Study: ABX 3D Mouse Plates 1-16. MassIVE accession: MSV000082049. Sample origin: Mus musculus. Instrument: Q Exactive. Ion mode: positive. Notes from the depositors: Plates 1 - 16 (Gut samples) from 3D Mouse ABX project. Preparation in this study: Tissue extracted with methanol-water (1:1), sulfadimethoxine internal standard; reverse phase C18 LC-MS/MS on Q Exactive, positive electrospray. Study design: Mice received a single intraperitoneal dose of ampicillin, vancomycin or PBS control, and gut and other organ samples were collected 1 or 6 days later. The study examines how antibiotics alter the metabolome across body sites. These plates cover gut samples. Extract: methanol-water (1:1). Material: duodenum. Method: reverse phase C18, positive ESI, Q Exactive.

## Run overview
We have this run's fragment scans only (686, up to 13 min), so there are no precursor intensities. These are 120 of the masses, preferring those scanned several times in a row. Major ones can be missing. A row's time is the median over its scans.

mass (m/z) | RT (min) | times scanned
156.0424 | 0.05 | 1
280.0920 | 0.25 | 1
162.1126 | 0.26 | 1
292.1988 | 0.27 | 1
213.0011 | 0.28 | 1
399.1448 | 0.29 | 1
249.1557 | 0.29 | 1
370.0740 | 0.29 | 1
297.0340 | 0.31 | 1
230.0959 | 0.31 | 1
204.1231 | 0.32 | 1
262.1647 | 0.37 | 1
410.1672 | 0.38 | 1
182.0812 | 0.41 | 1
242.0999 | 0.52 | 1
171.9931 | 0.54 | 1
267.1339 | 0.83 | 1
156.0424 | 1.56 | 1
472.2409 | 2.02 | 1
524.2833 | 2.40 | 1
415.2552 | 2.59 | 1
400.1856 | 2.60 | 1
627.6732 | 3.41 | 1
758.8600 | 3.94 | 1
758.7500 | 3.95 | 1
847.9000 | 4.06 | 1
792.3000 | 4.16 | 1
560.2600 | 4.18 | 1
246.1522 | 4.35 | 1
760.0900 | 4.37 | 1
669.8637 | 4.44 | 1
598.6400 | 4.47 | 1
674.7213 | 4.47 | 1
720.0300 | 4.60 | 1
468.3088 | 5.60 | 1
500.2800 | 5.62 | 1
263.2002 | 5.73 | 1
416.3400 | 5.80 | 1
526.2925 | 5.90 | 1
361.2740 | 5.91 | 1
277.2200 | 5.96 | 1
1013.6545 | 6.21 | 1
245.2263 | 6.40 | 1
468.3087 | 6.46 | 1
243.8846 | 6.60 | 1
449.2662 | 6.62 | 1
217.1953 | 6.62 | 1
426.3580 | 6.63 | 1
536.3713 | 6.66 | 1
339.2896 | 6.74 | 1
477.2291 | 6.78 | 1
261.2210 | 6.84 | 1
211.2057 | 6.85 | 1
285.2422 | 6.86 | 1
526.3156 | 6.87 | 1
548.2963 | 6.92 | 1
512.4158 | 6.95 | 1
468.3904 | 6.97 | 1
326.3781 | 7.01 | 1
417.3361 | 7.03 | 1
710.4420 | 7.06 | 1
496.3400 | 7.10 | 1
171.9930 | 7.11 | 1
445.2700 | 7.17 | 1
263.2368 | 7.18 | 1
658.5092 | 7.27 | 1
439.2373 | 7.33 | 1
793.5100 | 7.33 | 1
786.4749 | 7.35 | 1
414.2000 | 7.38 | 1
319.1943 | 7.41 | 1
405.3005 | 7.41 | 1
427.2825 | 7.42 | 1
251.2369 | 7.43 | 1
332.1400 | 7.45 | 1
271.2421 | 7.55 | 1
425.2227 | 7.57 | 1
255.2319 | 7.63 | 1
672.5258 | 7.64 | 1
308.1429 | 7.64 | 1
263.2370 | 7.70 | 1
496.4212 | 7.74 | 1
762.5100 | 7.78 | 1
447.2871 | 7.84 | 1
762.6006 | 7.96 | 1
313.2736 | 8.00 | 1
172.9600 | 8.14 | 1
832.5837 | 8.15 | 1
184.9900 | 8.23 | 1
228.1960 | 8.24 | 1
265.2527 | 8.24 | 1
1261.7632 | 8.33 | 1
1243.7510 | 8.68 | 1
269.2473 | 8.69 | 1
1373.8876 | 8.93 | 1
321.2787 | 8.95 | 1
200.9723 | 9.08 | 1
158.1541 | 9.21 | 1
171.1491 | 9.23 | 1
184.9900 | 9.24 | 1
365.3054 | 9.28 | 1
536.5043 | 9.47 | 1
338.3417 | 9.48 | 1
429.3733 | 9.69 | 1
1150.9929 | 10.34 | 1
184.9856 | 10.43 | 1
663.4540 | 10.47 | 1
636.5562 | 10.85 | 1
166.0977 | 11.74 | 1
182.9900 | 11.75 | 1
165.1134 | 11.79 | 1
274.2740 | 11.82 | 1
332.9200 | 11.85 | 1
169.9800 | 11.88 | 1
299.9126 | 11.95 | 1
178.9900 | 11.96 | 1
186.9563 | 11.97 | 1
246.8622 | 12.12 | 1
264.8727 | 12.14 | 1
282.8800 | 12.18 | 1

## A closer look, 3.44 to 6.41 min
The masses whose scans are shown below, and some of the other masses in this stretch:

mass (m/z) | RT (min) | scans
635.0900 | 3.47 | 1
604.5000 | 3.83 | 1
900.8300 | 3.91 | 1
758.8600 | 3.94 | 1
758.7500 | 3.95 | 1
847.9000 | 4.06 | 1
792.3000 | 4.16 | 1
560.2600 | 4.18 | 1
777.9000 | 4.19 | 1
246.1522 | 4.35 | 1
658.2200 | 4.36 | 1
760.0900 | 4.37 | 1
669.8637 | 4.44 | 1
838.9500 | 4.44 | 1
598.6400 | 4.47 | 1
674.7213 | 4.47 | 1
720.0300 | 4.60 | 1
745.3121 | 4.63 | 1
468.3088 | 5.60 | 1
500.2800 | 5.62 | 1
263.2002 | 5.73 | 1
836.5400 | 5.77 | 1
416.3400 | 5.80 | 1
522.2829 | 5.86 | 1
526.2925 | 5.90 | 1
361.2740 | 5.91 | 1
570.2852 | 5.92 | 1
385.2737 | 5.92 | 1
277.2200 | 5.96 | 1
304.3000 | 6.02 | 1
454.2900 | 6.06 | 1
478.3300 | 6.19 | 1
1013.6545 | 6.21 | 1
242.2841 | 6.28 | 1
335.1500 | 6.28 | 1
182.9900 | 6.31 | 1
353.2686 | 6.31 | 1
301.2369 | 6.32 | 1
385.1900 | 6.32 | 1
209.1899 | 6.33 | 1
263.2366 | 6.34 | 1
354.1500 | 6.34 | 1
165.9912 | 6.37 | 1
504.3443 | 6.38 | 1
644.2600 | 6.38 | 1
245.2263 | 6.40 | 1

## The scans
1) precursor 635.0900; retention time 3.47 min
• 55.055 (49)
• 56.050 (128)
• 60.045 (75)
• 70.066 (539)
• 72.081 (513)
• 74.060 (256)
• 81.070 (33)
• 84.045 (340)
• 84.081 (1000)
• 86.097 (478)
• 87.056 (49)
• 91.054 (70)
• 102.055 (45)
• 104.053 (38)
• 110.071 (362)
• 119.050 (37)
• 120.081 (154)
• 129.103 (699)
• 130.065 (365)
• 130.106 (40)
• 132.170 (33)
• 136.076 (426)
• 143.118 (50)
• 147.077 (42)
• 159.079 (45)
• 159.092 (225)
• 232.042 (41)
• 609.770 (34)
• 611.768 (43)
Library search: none. No confident formula. Fragments with one fitting formula: 159.092 C10H11N2+, 136.076 C8H10NO+, 130.065 C9H8N+, 129.103 C6H13N2O+, 120.081 C8H10N+, 110.071 C5H8N3+, 91.054 C7H7+, 86.097 C5H12N+, 84.081 C5H10N+, 84.045 C4H6NO+, 74.060 C3H8NO+, 72.081 C4H10N+, 70.066 C4H8N+, 60.045 C2H6NO+, 56.050 C3H6N+.

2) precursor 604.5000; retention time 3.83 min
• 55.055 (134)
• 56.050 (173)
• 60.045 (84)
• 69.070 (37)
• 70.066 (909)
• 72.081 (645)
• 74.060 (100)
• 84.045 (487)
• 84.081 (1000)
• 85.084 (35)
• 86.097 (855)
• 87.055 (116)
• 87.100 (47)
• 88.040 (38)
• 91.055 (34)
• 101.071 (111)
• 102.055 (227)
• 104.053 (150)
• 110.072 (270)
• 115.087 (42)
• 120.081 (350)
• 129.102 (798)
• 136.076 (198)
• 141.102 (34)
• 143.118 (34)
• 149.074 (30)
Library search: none. Ranked ion formulas (unconfirmed): C31H66N5O6+ 0.10. Fragments with one fitting formula: 136.076 C8H10NO+, 129.102 C6H13N2O+, 120.081 C8H10N+, 110.072 C5H8N3+, 102.055 C4H8NO2+, 101.071 C4H9N2O+, 87.055 C3H7N2O+, 86.097 C5H12N+, 84.081 C5H10N+, 84.045 C4H6NO+, 74.060 C3H8NO+, 72.081 C4H10N+, 70.066 C4H8N+, 60.045 C2H6NO+, 56.050 C3H6N+, 55.055 C4H7+.

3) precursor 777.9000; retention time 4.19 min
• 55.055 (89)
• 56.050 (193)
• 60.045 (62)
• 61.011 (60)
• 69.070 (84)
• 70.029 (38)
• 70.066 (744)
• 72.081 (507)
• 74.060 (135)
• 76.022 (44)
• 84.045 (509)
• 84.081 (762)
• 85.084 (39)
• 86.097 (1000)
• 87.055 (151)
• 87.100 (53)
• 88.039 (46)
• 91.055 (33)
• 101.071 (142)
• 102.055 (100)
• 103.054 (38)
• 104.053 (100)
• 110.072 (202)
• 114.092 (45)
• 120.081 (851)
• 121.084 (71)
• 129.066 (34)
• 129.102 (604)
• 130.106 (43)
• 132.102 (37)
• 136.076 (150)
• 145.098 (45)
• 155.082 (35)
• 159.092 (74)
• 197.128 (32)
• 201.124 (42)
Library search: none. No confident formula. Fragments with one fitting formula: 159.092 C10H11N2+, 136.076 C8H10NO+, 129.102 C6H13N2O+, 120.081 C8H10N+, 110.072 C5H8N3+, 102.055 C4H8NO2+, 101.071 C4H9N2O+, 87.055 C3H7N2O+, 86.097 C5H12N+, 84.081 C5H10N+, 84.045 C4H6NO+, 74.060 C3H8NO+, 72.081 C4H10N+, 70.066 C4H8N+, 69.070 C5H9+, 60.045 C2H6NO+, 56.050 C3H6N+, 55.055 C4H7+.

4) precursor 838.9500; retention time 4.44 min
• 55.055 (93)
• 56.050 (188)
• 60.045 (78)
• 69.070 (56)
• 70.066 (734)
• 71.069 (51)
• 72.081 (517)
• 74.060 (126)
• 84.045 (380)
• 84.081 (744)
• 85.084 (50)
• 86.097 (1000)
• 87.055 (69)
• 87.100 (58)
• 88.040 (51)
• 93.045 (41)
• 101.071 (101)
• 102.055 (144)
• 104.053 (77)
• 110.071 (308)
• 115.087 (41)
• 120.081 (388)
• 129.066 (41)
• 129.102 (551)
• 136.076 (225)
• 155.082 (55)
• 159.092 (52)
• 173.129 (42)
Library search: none. No confident formula. Fragments with one fitting formula: 159.092 C10H11N2+, 155.082 C7H11N2O2+, 136.076 C8H10NO+, 129.102 C6H13N2O+, 120.081 C8H10N+, 110.071 C5H8N3+, 102.055 C4H8NO2+, 101.071 C4H9N2O+, 88.040 C3H6NO2+, 87.055 C3H7N2O+, 86.097 C5H12N+, 84.081 C5H10N+, 84.045 C4H6NO+, 74.060 C3H8NO+, 72.081 C4H10N+, 70.066 C4H8N+, 69.070 C5H9+, 60.045 C2H6NO+, 56.050 C3H6N+, 55.055 C4H7+.

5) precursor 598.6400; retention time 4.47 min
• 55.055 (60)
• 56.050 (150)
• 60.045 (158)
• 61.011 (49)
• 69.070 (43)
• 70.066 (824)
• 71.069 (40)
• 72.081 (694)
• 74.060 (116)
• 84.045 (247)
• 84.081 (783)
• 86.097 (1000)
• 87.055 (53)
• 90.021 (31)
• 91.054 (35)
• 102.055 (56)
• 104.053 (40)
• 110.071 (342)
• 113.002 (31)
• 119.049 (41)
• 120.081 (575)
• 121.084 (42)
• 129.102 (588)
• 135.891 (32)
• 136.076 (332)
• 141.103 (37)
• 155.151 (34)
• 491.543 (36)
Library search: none. No confident formula. Fragments with one fitting formula: 136.076 C8H10NO+, 129.102 C6H13N2O+, 120.081 C8H10N+, 110.071 C5H8N3+, 102.055 C4H8NO2+, 87.055 C3H7N2O+, 86.097 C5H12N+, 84.081 C5H10N+, 84.045 C4H6NO+, 74.060 C3H8NO+, 72.081 C4H10N+, 70.066 C4H8N+, 60.045 C2H6NO+, 56.050 C3H6N+, 55.055 C4H7+.

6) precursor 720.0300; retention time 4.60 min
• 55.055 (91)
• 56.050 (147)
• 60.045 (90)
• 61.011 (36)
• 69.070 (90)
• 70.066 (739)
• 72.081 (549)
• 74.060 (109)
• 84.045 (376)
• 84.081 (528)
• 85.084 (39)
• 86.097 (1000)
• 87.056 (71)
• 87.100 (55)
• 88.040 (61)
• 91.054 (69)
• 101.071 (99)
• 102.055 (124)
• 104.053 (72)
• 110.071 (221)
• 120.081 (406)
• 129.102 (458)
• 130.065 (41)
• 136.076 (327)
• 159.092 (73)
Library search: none. No confident formula. Fragments with one fitting formula: 159.092 C10H11N2+, 136.076 C8H10NO+, 129.102 C6H13N2O+, 120.081 C8H10N+, 110.071 C5H8N3+, 102.055 C4H8NO2+, 101.071 C4H9N2O+, 91.054 C7H7+, 88.040 C3H6NO2+, 87.056 C3H7N2O+, 86.097 C5H12N+, 84.081 C5H10N+, 84.045 C4H6NO+, 74.060 C3H8NO+, 72.081 C4H10N+, 70.066 C4H8N+, 69.070 C5H9+, 60.045 C2H6NO+, 56.050 C3H6N+, 55.055 C4H7+.

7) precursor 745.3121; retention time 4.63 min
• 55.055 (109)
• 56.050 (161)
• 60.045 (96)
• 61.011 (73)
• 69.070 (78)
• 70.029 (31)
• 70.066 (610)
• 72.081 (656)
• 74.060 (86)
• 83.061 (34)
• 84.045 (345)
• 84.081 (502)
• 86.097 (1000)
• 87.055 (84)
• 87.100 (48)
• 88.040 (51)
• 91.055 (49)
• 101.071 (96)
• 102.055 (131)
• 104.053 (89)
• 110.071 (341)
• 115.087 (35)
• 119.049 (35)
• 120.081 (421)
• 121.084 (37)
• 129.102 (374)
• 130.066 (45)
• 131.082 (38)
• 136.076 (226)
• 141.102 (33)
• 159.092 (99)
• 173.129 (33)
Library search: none. No confident formula. Fragments with one fitting formula: 159.092 C10H11N2+, 136.076 C8H10NO+, 129.102 C6H13N2O+, 120.081 C8H10N+, 110.071 C5H8N3+, 102.055 C4H8NO2+, 101.071 C4H9N2O+, 88.040 C3H6NO2+, 87.055 C3H7N2O+, 86.097 C5H12N+, 84.081 C5H10N+, 84.045 C4H6NO+, 74.060 C3H8NO+, 72.081 C4H10N+, 70.066 C4H8N+, 69.070 C5H9+, 60.045 C2H6NO+, 56.050 C3H6N+, 55.055 C4H7+.

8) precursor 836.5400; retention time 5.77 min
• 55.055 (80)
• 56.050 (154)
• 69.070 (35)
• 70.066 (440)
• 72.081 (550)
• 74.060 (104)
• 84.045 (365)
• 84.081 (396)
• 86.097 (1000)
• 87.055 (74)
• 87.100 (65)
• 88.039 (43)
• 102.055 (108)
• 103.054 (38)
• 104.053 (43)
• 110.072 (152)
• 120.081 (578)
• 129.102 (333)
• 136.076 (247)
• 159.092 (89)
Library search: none. No confident formula. Fragments with one fitting formula: 159.092 C10H11N2+, 136.076 C8H10NO+, 129.102 C6H13N2O+, 120.081 C8H10N+, 110.072 C5H8N3+, 102.055 C4H8NO2+, 87.055 C3H7N2O+, 86.097 C5H12N+, 84.081 C5H10N+, 84.045 C4H6NO+, 74.060 C3H8NO+, 72.081 C4H10N+, 70.066 C4H8N+, 56.050 C3H6N+, 55.055 C4H7+.

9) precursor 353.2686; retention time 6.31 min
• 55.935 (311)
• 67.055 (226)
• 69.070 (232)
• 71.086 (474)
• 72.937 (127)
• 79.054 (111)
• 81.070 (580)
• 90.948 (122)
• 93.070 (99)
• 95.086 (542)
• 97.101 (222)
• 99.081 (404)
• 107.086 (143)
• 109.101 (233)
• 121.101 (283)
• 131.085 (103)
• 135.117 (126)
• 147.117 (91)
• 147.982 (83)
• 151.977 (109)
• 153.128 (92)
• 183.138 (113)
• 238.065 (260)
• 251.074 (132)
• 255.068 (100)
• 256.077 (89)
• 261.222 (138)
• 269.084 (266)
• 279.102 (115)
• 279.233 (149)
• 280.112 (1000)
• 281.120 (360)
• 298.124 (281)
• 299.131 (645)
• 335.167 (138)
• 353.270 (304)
Tentative composition C21H37O4+. (p = 0.82).
Peak assignments:
67.055 C5H7+
69.070 C5H9+
71.086 C5H11+
79.054 C6H7+
81.070 C6H9+
93.070 C7H9+
95.086 C7H11+
97.101 C7H13+
99.081 C6H11O+
107.086 C8H11+
109.101 C8H13+
121.101 C9H13+
131.085 C10H11+
135.117 C10H15+
147.117 C11H15+
153.128 C10H17O+
183.138 C11H19O2+
261.222 C18H29O+ (loss of C3H8O3)
279.233 C18H31O2+ (loss of C3H6O2)
353.270 C21H37O4+ precursor

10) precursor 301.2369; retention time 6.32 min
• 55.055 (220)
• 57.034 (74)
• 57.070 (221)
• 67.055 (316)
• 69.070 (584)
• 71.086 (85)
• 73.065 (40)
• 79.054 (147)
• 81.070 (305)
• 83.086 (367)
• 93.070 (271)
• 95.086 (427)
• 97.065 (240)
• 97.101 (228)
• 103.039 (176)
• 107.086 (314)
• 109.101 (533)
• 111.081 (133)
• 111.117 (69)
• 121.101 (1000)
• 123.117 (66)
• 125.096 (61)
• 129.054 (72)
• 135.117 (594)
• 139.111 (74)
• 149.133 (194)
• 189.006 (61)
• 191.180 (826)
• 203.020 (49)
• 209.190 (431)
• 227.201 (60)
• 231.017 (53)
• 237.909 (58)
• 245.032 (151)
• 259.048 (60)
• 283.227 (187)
Tentatively the lipid MG 14:1 (C17H32O4, [M+H]+). (p = 0.54).
Peak assignments:
55.055 C4H7+
57.034 C3H5O+
57.070 C4H9+
67.055 C5H7+
69.070 C5H9+
71.086 C5H11+
73.065 C4H9O+
79.054 C6H7+
81.070 C6H9+
83.086 C6H11+
93.070 C7H9+
95.086 C7H11+
97.065 C6H9O+
97.101 C7H13+
103.039 C4H7O3+
107.086 C8H11+
109.101 C8H13+
111.081 C7H11O+
111.117 C8H15+
121.101 C9H13+
123.117 C9H15+
125.096 C8H13O+
129.054 C6H9O3+
135.117 C10H15+
139.111 C9H15O+
149.133 C11H17+
191.180 C14H23+
209.190 C14H25O+ (loss of C3H8O3)
227.201 C14H27O2+ (loss of C3H6O2)
283.227 C17H31O3+ (loss of H2O)

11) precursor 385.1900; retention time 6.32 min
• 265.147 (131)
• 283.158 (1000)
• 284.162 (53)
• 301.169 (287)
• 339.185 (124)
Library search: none. Ranked ion formulas (unconfirmed): C17H29N4O4S+ 0.43. Neutral losses: CH2O2 to 339.185.

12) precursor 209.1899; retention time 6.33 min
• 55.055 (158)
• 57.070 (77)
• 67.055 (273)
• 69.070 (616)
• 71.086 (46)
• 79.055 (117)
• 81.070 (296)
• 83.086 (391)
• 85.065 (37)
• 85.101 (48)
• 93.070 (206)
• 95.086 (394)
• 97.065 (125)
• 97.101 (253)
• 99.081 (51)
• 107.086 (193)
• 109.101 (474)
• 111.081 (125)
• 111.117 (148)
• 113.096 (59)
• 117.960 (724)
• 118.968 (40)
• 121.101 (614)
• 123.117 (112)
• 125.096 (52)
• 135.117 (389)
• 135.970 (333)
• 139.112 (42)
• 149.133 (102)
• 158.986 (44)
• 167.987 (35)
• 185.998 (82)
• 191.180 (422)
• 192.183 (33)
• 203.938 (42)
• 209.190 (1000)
The ion is C14H25O+. (p = 1.00).
Peak assignments:
55.055 C4H7+
57.070 C4H9+
67.055 C5H7+
69.070 C5H9+
71.086 C5H11+
79.055 C6H7+
81.070 C6H9+
83.086 C6H11+
85.065 C5H9O+
85.101 C6H13+
93.070 C7H9+
95.086 C7H11+
97.065 C6H9O+
97.101 C7H13+
99.081 C6H11O+
107.086 C8H11+
109.101 C8H13+
111.081 C7H11O+ (loss of C7H14)
111.117 C8H15+ (loss of C6H10O)
113.096 C7H13O+ (loss of C7H12)
121.101 C9H13+ (loss of C5H12O)
123.117 C9H15+ (loss of C5H10O)
125.096 C8H13O+ (loss of C6H12)
135.117 C10H15+ (loss of C4H10O)
139.112 C9H15O+ (loss of C5H10)
149.133 C11H17+ (loss of C3H8O)
191.180 C14H23+ (loss of H2O)
209.190 C14H25O+ precursor

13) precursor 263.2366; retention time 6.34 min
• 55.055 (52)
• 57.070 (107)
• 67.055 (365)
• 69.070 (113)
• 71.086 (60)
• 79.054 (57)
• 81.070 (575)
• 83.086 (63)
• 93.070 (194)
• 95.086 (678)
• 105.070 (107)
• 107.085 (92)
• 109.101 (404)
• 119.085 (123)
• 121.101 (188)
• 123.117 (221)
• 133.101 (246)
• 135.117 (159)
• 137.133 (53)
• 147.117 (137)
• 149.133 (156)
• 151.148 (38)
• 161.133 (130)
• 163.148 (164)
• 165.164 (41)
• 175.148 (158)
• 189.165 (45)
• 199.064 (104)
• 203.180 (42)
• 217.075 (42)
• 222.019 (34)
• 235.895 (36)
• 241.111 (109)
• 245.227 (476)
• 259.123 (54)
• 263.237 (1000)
The ion is C18H31O+. (p = 1.00). Class: Fatty Acyls.
Peak assignments:
55.055 C4H7+
57.070 C4H9+
67.055 C5H7+
69.070 C5H9+
71.086 C5H11+
79.054 C6H7+
81.070 C6H9+
83.086 C6H11+
93.070 C7H9+
95.086 C7H11+
105.070 C8H9+
107.085 C8H11+
109.101 C8H13+
119.085 C9H11+
121.101 C9H13+
123.117 C9H15+
133.101 C10H13+
135.117 C10H15+
137.133 C10H17+
147.117 C11H15+
149.133 C11H17+
151.148 C11H19+
161.133 C12H17+
163.148 C12H19+
165.164 C12H21+ (loss of C6H10O)
175.148 C13H19+ (loss of C5H12O)
189.165 C14H21+ (loss of C4H10O)
203.180 C15H23+ (loss of C3H8O)
245.227 C18H29+ (loss of H2O)
263.237 C18H31O+ precursor

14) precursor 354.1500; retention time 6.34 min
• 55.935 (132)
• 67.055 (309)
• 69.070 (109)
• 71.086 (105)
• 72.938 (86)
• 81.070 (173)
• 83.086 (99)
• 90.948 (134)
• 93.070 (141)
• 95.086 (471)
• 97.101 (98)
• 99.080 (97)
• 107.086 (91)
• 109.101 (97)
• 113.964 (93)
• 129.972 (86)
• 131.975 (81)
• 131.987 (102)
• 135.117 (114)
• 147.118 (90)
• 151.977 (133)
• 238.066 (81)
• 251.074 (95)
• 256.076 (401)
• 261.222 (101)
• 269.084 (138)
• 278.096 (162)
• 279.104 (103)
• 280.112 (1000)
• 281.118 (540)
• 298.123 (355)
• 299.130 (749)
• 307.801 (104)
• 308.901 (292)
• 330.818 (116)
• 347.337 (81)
Reads as iron adduct ion (FeC18H29NONa+). (p = 0.50)

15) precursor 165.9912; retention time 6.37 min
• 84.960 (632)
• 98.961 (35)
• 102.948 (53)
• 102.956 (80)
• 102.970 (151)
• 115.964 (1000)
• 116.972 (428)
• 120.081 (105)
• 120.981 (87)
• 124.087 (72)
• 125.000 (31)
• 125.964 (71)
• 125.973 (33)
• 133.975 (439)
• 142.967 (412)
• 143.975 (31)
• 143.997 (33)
Likely inorganic or metal-containing ion. (p = 0.80)

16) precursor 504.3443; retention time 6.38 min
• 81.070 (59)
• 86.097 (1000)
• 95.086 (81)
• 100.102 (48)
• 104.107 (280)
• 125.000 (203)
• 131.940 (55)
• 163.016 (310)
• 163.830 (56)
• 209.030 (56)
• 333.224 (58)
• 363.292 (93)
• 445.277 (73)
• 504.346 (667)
Tentative composition C26H51NO6P+. (p = 0.84). Class: Glycerophospholipids.
Peak assignments:
81.070 C6H9+
86.097 C5H12N+
95.086 C7H11+
104.107 C5H14NO+
125.000 C2H6O4P+
163.016 C5H8O4P+
504.346 C26H51NO6P+ precursor

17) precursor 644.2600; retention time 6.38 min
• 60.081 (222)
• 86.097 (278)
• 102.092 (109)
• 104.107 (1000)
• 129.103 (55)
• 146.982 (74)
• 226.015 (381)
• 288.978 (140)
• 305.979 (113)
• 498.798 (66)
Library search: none. No confident formula. Fragments with one fitting formula: 129.103 C6H13N2O+, 104.107 C5H14NO+, 102.092 C5H12NO+, 86.097 C5H12N+, 60.081 C3H10N+.

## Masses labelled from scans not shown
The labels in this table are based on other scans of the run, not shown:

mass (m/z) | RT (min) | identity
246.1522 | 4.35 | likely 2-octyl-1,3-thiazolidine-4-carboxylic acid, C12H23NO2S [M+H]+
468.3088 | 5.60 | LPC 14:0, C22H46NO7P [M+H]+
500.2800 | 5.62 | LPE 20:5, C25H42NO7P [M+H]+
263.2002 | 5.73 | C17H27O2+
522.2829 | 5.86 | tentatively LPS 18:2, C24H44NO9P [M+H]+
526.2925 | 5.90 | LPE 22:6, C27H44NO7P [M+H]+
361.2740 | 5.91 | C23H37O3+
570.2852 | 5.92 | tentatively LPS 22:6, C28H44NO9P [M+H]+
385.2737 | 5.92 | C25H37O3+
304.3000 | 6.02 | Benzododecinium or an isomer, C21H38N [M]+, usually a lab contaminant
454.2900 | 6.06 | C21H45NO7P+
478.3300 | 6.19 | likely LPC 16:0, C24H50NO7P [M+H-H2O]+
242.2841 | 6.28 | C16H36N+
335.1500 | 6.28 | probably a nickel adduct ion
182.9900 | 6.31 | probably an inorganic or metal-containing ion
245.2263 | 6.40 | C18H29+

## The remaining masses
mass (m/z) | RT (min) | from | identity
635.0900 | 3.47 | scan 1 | unknown
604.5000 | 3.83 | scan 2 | unknown
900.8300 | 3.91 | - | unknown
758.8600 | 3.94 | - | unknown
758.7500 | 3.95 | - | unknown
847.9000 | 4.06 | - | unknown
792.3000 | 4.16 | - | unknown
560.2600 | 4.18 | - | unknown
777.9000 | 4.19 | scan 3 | unknown
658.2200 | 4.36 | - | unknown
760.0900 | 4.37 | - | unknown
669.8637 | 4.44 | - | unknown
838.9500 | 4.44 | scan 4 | unknown
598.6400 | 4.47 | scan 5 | unknown
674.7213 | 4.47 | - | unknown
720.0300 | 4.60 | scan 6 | unknown
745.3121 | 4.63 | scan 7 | unknown
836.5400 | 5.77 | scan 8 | unknown
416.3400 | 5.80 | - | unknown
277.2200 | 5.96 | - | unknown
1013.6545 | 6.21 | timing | probably [2M+Na]+ of the molecule that gives 478.3300 (likely LPC 16:0)
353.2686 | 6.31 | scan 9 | tentatively C21H37O4+
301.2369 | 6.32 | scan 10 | tentatively MG 14:1, C17H32O4 [M+H]+
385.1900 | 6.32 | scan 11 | unknown
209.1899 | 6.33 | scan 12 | C14H25O+
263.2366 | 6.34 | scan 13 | C18H31O+
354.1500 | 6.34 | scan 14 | probably an iron adduct ion
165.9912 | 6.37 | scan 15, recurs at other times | probably an inorganic or metal-containing ion (perhaps background, or a peak's tail)
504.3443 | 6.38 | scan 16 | tentatively C26H51NO6P+
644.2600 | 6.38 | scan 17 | unknown

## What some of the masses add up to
- At 6.19 min, 2 masses probably come from one molecule, likely LPC 16:0 (C24H50NO7P): 478.3300 [M+H-H2O]+ and 1013.6545 [2M+Na]+.